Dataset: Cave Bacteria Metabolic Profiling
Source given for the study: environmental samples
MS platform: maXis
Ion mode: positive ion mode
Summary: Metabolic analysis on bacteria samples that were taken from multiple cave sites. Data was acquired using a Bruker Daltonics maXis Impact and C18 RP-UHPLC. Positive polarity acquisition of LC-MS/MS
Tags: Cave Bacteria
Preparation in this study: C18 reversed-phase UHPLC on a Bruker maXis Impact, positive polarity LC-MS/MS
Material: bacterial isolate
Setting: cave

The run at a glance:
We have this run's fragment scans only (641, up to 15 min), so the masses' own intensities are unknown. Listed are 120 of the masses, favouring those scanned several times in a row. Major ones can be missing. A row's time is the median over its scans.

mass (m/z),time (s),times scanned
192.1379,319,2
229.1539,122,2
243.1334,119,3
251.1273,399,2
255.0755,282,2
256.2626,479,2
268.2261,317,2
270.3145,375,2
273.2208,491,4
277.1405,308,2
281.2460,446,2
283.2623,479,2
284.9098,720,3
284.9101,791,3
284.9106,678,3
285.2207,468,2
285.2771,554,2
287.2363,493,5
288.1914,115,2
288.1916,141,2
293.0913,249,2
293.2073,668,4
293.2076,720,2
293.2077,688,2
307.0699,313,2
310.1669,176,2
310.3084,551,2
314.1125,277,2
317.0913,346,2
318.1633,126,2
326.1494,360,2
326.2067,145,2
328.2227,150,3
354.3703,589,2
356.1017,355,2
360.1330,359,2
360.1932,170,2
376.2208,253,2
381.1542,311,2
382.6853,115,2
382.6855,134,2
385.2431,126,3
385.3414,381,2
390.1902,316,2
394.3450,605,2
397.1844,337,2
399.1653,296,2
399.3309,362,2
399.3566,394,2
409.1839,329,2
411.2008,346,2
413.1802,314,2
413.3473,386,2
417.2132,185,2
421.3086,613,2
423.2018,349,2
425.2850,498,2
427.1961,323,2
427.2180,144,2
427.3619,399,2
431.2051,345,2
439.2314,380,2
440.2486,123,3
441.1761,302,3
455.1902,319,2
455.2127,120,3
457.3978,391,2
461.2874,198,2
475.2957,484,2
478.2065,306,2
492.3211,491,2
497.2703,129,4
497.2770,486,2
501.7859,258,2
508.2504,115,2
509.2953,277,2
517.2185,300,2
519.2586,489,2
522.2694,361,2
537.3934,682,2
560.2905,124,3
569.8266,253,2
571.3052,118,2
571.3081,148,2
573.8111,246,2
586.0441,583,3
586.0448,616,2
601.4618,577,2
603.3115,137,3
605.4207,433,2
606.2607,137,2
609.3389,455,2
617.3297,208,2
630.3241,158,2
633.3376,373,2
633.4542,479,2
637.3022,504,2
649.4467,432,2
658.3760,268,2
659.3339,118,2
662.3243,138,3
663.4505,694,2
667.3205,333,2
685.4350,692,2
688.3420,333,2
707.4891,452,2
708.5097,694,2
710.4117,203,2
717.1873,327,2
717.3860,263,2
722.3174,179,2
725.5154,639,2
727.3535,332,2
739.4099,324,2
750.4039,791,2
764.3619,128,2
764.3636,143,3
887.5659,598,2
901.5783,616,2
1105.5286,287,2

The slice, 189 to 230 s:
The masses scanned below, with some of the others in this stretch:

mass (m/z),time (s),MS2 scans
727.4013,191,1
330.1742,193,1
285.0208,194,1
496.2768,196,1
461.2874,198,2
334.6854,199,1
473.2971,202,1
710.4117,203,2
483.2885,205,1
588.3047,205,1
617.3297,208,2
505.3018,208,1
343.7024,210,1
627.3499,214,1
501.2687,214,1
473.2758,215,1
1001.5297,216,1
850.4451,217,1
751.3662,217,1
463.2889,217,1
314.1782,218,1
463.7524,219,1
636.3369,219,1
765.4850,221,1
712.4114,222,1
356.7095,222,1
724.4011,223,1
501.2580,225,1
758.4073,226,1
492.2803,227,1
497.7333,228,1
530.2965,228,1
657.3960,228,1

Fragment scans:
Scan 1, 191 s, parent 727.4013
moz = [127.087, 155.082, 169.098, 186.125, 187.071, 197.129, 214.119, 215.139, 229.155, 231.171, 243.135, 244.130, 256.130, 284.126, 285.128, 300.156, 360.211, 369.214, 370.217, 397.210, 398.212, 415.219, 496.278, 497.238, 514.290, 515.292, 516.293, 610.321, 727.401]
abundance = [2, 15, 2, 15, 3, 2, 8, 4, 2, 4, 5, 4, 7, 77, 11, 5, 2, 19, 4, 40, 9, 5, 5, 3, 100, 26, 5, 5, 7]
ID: Best ion formula, uncertain: C32H55N8O11+.
Annotated peaks:
727.401: C32H55N8O11+ (precursor)
214.119: C9H16N3O3+
186.125: C8H16N3O2+
155.082: C7H11N2O2+

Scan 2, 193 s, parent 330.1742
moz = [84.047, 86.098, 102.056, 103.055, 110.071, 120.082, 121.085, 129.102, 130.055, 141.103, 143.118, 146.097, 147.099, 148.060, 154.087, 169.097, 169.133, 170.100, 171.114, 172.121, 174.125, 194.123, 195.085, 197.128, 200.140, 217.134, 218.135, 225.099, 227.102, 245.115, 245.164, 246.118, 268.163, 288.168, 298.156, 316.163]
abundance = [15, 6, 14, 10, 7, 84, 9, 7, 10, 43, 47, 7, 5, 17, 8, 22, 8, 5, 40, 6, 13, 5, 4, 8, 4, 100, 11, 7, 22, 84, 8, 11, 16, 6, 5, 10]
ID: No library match. No confident formula. Small ions: 102.056 C4H8NO2+, 86.098 C5H12N+.

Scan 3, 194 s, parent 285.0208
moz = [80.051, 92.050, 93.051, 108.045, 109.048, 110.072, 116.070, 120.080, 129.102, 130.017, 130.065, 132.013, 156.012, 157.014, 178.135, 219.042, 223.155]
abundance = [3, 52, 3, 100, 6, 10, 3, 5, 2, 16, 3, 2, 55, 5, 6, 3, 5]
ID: Likely Sulfachloropyridazine, Nc1ccc(S(=O)(=O)Nc2ccc(Cl)nn2)cc1 (C10H9ClN4O2S, [M+H]+). Class: Benzene and substituted derivatives.
Possible structures for C10H9ClN4O2S [M+H]+ (probability):
Sulfachloropyridazine, Nc1ccc(S(=O)(=O)Nc2ccc(Cl)nn2)cc1: 87%
Sulfaclozine, Nc1ccc(S(=O)(=O)Nc2cncc(Cl)n2)cc1: 4%
not listed: 9%
Annotated peaks:
156.012: C6H6NO2S+ from *S(=O)(=O)c1ccc(N)cc1
130.017: C4H5ClN3+ from *Nc1ccc(Cl)nn1
120.080: C8H10N+
110.072: C5H8N3+
108.045: C6H6NO+
92.050: C6H6N+ from *c1ccc(N)cc1

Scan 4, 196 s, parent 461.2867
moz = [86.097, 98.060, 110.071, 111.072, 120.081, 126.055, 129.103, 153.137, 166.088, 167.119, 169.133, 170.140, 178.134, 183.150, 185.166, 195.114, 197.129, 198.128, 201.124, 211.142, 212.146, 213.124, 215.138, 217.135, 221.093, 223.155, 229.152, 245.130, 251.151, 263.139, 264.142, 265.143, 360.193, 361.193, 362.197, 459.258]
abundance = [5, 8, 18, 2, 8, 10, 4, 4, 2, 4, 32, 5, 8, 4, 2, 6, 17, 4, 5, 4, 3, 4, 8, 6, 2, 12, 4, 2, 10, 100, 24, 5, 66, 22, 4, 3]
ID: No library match. Formula candidates: C22H41N2O8+, score 0.11.

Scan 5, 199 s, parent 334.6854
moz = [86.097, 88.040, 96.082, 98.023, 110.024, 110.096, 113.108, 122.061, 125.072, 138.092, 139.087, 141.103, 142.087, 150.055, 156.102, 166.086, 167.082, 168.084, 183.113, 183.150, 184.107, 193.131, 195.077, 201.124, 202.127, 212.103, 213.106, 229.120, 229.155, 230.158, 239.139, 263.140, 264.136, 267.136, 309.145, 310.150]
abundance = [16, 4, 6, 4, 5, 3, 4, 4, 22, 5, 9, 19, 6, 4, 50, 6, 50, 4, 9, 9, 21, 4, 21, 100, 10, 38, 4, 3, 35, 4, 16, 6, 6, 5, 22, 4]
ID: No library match. No confident formula. Small ions: 96.082 C6H10N+, 86.097 C5H12N+.

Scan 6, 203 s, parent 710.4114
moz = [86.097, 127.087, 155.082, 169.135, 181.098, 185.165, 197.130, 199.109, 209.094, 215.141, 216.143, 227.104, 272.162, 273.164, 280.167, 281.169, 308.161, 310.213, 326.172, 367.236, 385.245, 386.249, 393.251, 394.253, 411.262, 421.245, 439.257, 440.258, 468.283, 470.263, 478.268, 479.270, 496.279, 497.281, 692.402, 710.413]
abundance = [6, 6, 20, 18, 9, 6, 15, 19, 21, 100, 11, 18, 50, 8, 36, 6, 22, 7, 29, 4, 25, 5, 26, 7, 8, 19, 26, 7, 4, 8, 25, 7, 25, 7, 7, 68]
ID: Tentatively CC(C)CC(NC(=O)C(NC(=O)C1CCCN1C(=O)C(N)CCC(=O)O)C(C)C)C(=O)NCC(=O)N1CCCC1C(=O)NC(C(=O)O)C(C)C or a related isomer (C33H55N7O10, [M+H]+). Class: Polypeptides.
Annotated peaks:
710.413: C33H56N7O10+ (precursor)
692.402: C33H54N7O9+
496.279: C23H38N5O7+
310.213: C16H28N3O3+
209.094: C10H13N2O3+
199.109: C9H15N2O3+
197.130: C10H17N2O2+
185.165: C10H21N2O+
181.098: C9H13N2O2+
169.135: C9H17N2O+
155.082: C7H11N2O2+
127.087: C6H11N2O+
86.097: C5H12N+

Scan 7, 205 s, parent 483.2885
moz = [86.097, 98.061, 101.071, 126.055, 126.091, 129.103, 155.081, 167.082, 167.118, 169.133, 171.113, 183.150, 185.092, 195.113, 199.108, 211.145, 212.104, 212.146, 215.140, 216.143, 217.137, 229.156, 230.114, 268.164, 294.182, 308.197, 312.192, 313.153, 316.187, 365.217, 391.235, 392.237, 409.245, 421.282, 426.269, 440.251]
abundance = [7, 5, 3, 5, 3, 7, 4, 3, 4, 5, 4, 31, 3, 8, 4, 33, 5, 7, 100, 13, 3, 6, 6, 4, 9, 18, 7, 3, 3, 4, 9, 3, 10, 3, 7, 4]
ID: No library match. Formula candidates: C25H43N2O5S+, score 0.09. Small ions: 86.097 C5H12N+.

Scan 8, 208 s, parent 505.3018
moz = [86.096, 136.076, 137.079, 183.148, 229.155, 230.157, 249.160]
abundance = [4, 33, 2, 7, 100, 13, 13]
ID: Tentatively CCC(C)C(NC(=O)C1CCCN1C(=O)C(NC(=O)C(N)Cc1ccc(O)cc1)C(C)CC)C(=O)O or a related isomer (C26H40N4O6, [M+H]+). Class: Polypeptides.
Possible structures for C26H40N4O6 [M+H]+ (probability):
CCC(C)C(NC(=O)C1CCCN1C(=O)C(NC(=O)C(N)Cc1ccc(O)cc1)C(C)CC)C(=O)O: 38%
CCC(C)C(NC(=O)C1CCCN1C(=O)C(CC(C)C)NC(=O)C(N)Cc1ccc(O)cc1)C(=O)O (in silico): 3%
CCC(C)C(NC(=O)C(N)Cc1ccc(O)cc1)C(=O)N1CCCC1C(=O)NC(CC(C)C)C(=O)O (in silico): 3%
not listed: 56%
Annotated peaks:
249.160: C14H21N2O2+
229.155: C11H21N2O3+
183.148: C10H19N2O+
136.076: C8H10NO+

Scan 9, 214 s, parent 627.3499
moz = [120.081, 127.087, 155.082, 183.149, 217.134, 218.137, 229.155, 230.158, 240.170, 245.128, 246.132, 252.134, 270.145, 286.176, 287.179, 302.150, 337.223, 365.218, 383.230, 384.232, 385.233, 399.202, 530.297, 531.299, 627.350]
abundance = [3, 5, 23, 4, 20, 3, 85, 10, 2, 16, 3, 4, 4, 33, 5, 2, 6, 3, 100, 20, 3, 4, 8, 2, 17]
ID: [M+H]+ of C32H46N6O7; probably Isoleucine, L-prolyl-phenylalanyl-prolylglycyl-prolyl-, CCC(C)C(NC(=O)C1CCCN1C(=O)CNC(=O)C1CCCN1C(=O)C(Cc1ccccc1)NC(=O)C1CCCN1)C(=O)O or a near isomer. Class: Polypeptides.
Annotated peaks:
627.350: C32H47N6O7+ (precursor)
530.297: C27H40N5O6+
286.176: C13H24N3O4+
270.145: C12H20N3O4+
252.134: C12H18N3O3+
245.128: C14H17N2O2+
229.155: C11H21N2O3+
217.134: C13H17N2O+
183.149: C10H19N2O+
155.082: C7H11N2O2+
127.087: C6H11N2O+

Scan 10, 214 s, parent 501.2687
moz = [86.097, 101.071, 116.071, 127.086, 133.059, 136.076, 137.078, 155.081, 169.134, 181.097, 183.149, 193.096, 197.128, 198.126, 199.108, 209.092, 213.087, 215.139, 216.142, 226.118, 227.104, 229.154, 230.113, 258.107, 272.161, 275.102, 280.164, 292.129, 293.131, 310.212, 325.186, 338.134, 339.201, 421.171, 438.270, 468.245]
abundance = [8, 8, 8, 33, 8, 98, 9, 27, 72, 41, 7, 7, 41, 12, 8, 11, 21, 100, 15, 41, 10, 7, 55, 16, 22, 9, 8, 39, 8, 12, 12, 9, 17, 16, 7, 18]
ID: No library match. No confident formula. Small ions: 116.071 C5H10NO2+, 101.071 C4H9N2O+, 86.097 C5H12N+.

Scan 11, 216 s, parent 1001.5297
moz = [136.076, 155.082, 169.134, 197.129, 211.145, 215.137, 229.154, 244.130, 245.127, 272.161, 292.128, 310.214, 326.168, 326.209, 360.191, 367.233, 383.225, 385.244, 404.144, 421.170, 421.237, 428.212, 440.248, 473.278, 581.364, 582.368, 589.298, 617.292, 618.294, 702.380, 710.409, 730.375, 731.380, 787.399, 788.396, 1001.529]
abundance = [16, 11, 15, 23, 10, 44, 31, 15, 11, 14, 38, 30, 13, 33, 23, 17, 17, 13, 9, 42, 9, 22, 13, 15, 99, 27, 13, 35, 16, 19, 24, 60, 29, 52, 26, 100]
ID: Tentatively CC(C)CC(NC(=O)C(NC(=O)C1CCCN1C(=O)C(CCC(=O)O)NC(=O)C(CCC(N)=O)NC(=O)C(N)Cc1ccc(O)cc1)C(C)C)C(=O)NCC(=O)N1CCCC1C(=O)NC(C(=O)O)C(C)C or a related isomer (C47H72N10O14, [M+H]+). This scan alone may not settle the call.
Possible structures for C47H72N10O14 [M+H]+ (probability):
CC(C)CC(NC(=O)C(NC(=O)C1CCCN1C(=O)C(CCC(=O)O)NC(=O)C(CCC(N)=O)NC(=O)C(N)Cc1ccc(O)cc1)C(C)C)C(=O)NCC(=O)N1CCCC1C(=O)NC(C(=O)O)C(C)C: 31%
not listed: 69%
Annotated peaks:
1001.529: C47H73N10O14+ (precursor)
211.145: C11H19N2O2+
197.129: C10H17N2O2+
169.134: C9H17N2O+
155.082: C7H11N2O2+
136.076: C8H10NO+

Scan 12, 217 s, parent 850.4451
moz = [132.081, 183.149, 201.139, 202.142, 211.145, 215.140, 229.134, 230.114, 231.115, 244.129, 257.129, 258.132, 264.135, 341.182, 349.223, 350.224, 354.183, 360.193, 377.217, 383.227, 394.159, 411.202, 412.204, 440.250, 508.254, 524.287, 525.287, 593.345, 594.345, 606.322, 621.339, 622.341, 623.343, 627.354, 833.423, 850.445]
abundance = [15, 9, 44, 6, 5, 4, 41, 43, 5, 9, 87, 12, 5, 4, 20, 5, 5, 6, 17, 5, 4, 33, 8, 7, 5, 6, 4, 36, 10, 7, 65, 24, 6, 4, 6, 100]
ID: Best ion formula, uncertain: C42H60N9O10+.
Annotated peaks:
850.445: C42H60N9O10+ (precursor)
833.423: C42H57N8O10+
264.135: C13H18N3O3+
229.134: C14H17N2O+
215.140: C10H19N2O3+
211.145: C11H19N2O2+
201.139: C13H17N2+
183.149: C10H19N2O+
132.081: C9H10N+

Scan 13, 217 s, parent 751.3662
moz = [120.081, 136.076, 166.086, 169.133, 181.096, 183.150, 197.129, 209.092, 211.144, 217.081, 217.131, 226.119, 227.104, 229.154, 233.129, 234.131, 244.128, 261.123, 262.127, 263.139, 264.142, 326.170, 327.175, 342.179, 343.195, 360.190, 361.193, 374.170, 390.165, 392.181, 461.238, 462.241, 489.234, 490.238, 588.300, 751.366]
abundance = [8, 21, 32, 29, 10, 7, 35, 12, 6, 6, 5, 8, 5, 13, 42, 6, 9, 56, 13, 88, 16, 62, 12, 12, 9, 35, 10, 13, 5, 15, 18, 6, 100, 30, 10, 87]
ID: [M+H]+ of C38H50N6O10; probably CC(C)C(NC(=O)C1CCCN1C(=O)C(N)Cc1ccc(O)cc1)C(=O)NC(CCC(=O)O)C(=O)N1CCCC1C(=O)NC(Cc1ccccc1)C(=O)O or a near isomer. Class: Carboxylic acids and derivatives.
Annotated peaks:
751.366: C38H51N6O10+ (precursor)
263.139: C14H19N2O3+
261.123: C14H17N2O3+
233.129: C13H17N2O2+
229.154: C11H21N2O3+
226.119: C10H16N3O3+
217.131: C8H17N4O3+
211.144: C11H19N2O2+
209.092: C10H13N2O3+
197.129: C10H17N2O2+
183.150: C10H19N2O+
169.133: C9H17N2O+
166.086: C9H12NO2+
136.076: C8H10NO+
120.081: C8H10N+

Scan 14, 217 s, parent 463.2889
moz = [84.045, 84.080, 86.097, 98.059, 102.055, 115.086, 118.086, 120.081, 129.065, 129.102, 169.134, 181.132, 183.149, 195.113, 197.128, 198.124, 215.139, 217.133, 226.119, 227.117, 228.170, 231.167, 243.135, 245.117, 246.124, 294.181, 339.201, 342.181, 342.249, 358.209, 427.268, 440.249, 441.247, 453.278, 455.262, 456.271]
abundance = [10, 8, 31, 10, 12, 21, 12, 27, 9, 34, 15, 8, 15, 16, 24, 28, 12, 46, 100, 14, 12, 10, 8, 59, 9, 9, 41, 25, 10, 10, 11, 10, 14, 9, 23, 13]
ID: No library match. No confident formula. Mass differences fit 2 H2O to 427.268. Small ions: 118.086 C5H12NO2+, 115.086 C5H11N2O+, 102.055 C4H8NO2+, 86.097 C5H12N+, 84.080 C5H10N+.

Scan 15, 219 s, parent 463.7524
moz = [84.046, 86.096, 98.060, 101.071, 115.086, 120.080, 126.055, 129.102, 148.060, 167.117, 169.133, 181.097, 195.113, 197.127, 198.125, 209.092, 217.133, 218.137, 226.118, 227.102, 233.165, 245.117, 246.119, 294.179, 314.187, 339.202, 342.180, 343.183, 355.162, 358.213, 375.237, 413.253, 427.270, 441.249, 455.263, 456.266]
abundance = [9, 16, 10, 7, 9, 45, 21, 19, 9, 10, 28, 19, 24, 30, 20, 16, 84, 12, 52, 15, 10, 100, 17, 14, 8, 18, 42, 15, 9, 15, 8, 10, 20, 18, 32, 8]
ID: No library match. No confident formula. Small ions: 115.086 C5H11N2O+, 101.071 C4H9N2O+, 86.096 C5H12N+, 84.046 C4H6NO+.

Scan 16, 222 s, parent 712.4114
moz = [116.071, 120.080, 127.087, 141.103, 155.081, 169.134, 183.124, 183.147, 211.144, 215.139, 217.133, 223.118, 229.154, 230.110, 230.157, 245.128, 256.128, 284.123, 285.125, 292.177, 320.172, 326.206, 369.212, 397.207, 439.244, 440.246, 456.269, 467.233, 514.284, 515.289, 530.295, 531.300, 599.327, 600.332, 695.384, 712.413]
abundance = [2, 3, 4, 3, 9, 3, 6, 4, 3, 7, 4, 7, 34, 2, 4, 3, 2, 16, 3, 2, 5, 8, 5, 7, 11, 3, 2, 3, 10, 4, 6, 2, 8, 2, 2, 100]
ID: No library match. No confident formula. Small ions: 116.071 C5H10NO2+.

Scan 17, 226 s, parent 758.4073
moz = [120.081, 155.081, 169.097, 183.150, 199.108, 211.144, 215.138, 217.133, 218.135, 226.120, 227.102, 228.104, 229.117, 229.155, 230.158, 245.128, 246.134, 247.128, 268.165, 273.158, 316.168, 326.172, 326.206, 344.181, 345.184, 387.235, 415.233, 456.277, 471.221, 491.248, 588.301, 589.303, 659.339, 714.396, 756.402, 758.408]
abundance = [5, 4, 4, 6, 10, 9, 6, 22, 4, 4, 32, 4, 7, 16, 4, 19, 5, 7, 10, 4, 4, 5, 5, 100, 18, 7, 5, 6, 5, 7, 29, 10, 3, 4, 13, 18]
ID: C37H56N7O10+; most likely C37H55N7O10 as [M+H]+. No structure assigned. Class: Carboxylic acids and derivatives.
Possible structures for C37H55N7O10 [M+H]+ (probability):
CC(NC(=O)C(N)C(C)C)C(=O)N1CCCC1C(=O)NC(Cc1ccccc1)C(=O)N1CCCC1C(=O)NC(CCC(=O)O)C(=O)NC(C(=O)O)C(C)C (in silico): 22%
not listed: 78%
Annotated peaks:
245.128: C14H17N2O2+
229.155: C11H21N2O3+
217.133: C13H17N2O+
215.138: C10H19N2O3+
211.144: C11H19N2O2+
199.108: C9H15N2O3+
183.150: C10H19N2O+
155.081: C7H11N2O2+
120.081: C8H10N+

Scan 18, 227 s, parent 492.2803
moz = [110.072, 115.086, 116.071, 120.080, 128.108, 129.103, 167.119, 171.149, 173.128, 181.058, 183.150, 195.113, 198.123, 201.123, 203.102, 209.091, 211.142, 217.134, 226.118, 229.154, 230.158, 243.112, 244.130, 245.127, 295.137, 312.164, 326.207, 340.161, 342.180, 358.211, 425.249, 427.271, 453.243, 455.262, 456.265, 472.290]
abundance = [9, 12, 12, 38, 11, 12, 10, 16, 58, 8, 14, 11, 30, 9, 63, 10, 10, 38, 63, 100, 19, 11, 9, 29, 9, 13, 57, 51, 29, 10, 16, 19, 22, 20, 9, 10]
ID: Best ion formula, uncertain: C22H39N5NaO6+. This spectrum alone may not be enough to confirm it.
Annotated peaks:
217.134: C13H17N2O+
183.150: C10H19N2O+
171.149: C9H19N2O+
167.119: C9H15N2O+
129.103: C6H13N2O+
128.108: C7H14NO+
116.071: C5H10NO2+
115.086: C5H11N2O+
110.072: C5H8N3+

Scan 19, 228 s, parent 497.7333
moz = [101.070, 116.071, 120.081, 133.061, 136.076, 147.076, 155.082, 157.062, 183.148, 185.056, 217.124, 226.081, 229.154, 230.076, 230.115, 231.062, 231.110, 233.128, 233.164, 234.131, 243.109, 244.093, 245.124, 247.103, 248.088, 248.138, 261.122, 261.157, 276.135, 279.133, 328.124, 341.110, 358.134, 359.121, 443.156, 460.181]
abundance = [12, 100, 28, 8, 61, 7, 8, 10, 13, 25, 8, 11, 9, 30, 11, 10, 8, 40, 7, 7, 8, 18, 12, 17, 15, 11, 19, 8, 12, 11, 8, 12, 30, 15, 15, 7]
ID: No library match. No confident formula. Small ions: 116.071 C5H10NO2+, 101.070 C4H9N2O+.

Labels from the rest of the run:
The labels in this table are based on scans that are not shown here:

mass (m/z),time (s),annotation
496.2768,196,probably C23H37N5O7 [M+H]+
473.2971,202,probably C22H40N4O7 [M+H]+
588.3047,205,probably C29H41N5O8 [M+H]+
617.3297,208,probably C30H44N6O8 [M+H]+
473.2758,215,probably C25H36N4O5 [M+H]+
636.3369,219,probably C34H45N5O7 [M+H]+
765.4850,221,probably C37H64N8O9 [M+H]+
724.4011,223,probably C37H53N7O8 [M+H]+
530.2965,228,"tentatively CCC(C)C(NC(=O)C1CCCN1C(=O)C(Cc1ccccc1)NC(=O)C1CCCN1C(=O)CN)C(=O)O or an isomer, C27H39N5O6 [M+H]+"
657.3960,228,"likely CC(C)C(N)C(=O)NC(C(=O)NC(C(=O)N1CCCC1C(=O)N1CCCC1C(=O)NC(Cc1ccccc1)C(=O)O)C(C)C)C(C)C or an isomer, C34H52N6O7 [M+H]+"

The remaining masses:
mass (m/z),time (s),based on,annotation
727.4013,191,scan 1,tentatively C32H55N8O11+
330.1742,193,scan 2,no label
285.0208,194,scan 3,"likely Sulfachloropyridazine, C10H9ClN4O2S [M+H]+, often an added standard"
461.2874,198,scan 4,no label
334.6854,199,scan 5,no label
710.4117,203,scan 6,"tentatively CC(C)CC(NC(=O)C(NC(=O)C1CCCN1C(=O)C(N)CCC(=O)O)C(C)C)C(=O)NCC(=O)N1CCCC1C(=O)NC(C(=O)O)C(C)C or an isomer, C33H55N7O10 [M+H]+"
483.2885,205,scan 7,no label
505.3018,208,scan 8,"tentatively CCC(C)C(NC(=O)C1CCCN1C(=O)C(NC(=O)C(N)Cc1ccc(O)cc1)C(C)CC)C(=O)O or an isomer, C26H40N4O6 [M+H]+"
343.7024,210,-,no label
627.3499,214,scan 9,"likely Isoleucine, L-prolyl-phenylalanyl-prolylglycyl-prolyl- or an isomer, C32H46N6O7 [M+H]+"
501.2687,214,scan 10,no label
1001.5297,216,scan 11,"tentatively CC(C)CC(NC(=O)C(NC(=O)C1CCCN1C(=O)C(CCC(=O)O)NC(=O)C(CCC(N)=O)NC(=O)C(N)Cc1ccc(O)cc1)C(C)C)C(=O)NCC(=O)N1CCCC1C(=O)NC(C(=O)O)C(C)C or an isomer, C47H72N10O14 [M+H]+"
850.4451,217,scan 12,tentatively C42H60N9O10+
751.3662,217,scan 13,"likely CC(C)C(NC(=O)C1CCCN1C(=O)C(N)Cc1ccc(O)cc1)C(=O)NC(CCC(=O)O)C(=O)N1CCCC1C(=O)NC(Cc1ccccc1)C(=O)O or an isomer, C38H50N6O10 [M+H]+"
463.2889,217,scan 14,no label
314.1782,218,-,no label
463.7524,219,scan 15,no label
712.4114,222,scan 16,no label
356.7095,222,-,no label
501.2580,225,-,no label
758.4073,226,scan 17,probably C37H55N7O10 [M+H]+
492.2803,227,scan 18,tentatively C22H39N5NaO6+
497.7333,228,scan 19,no label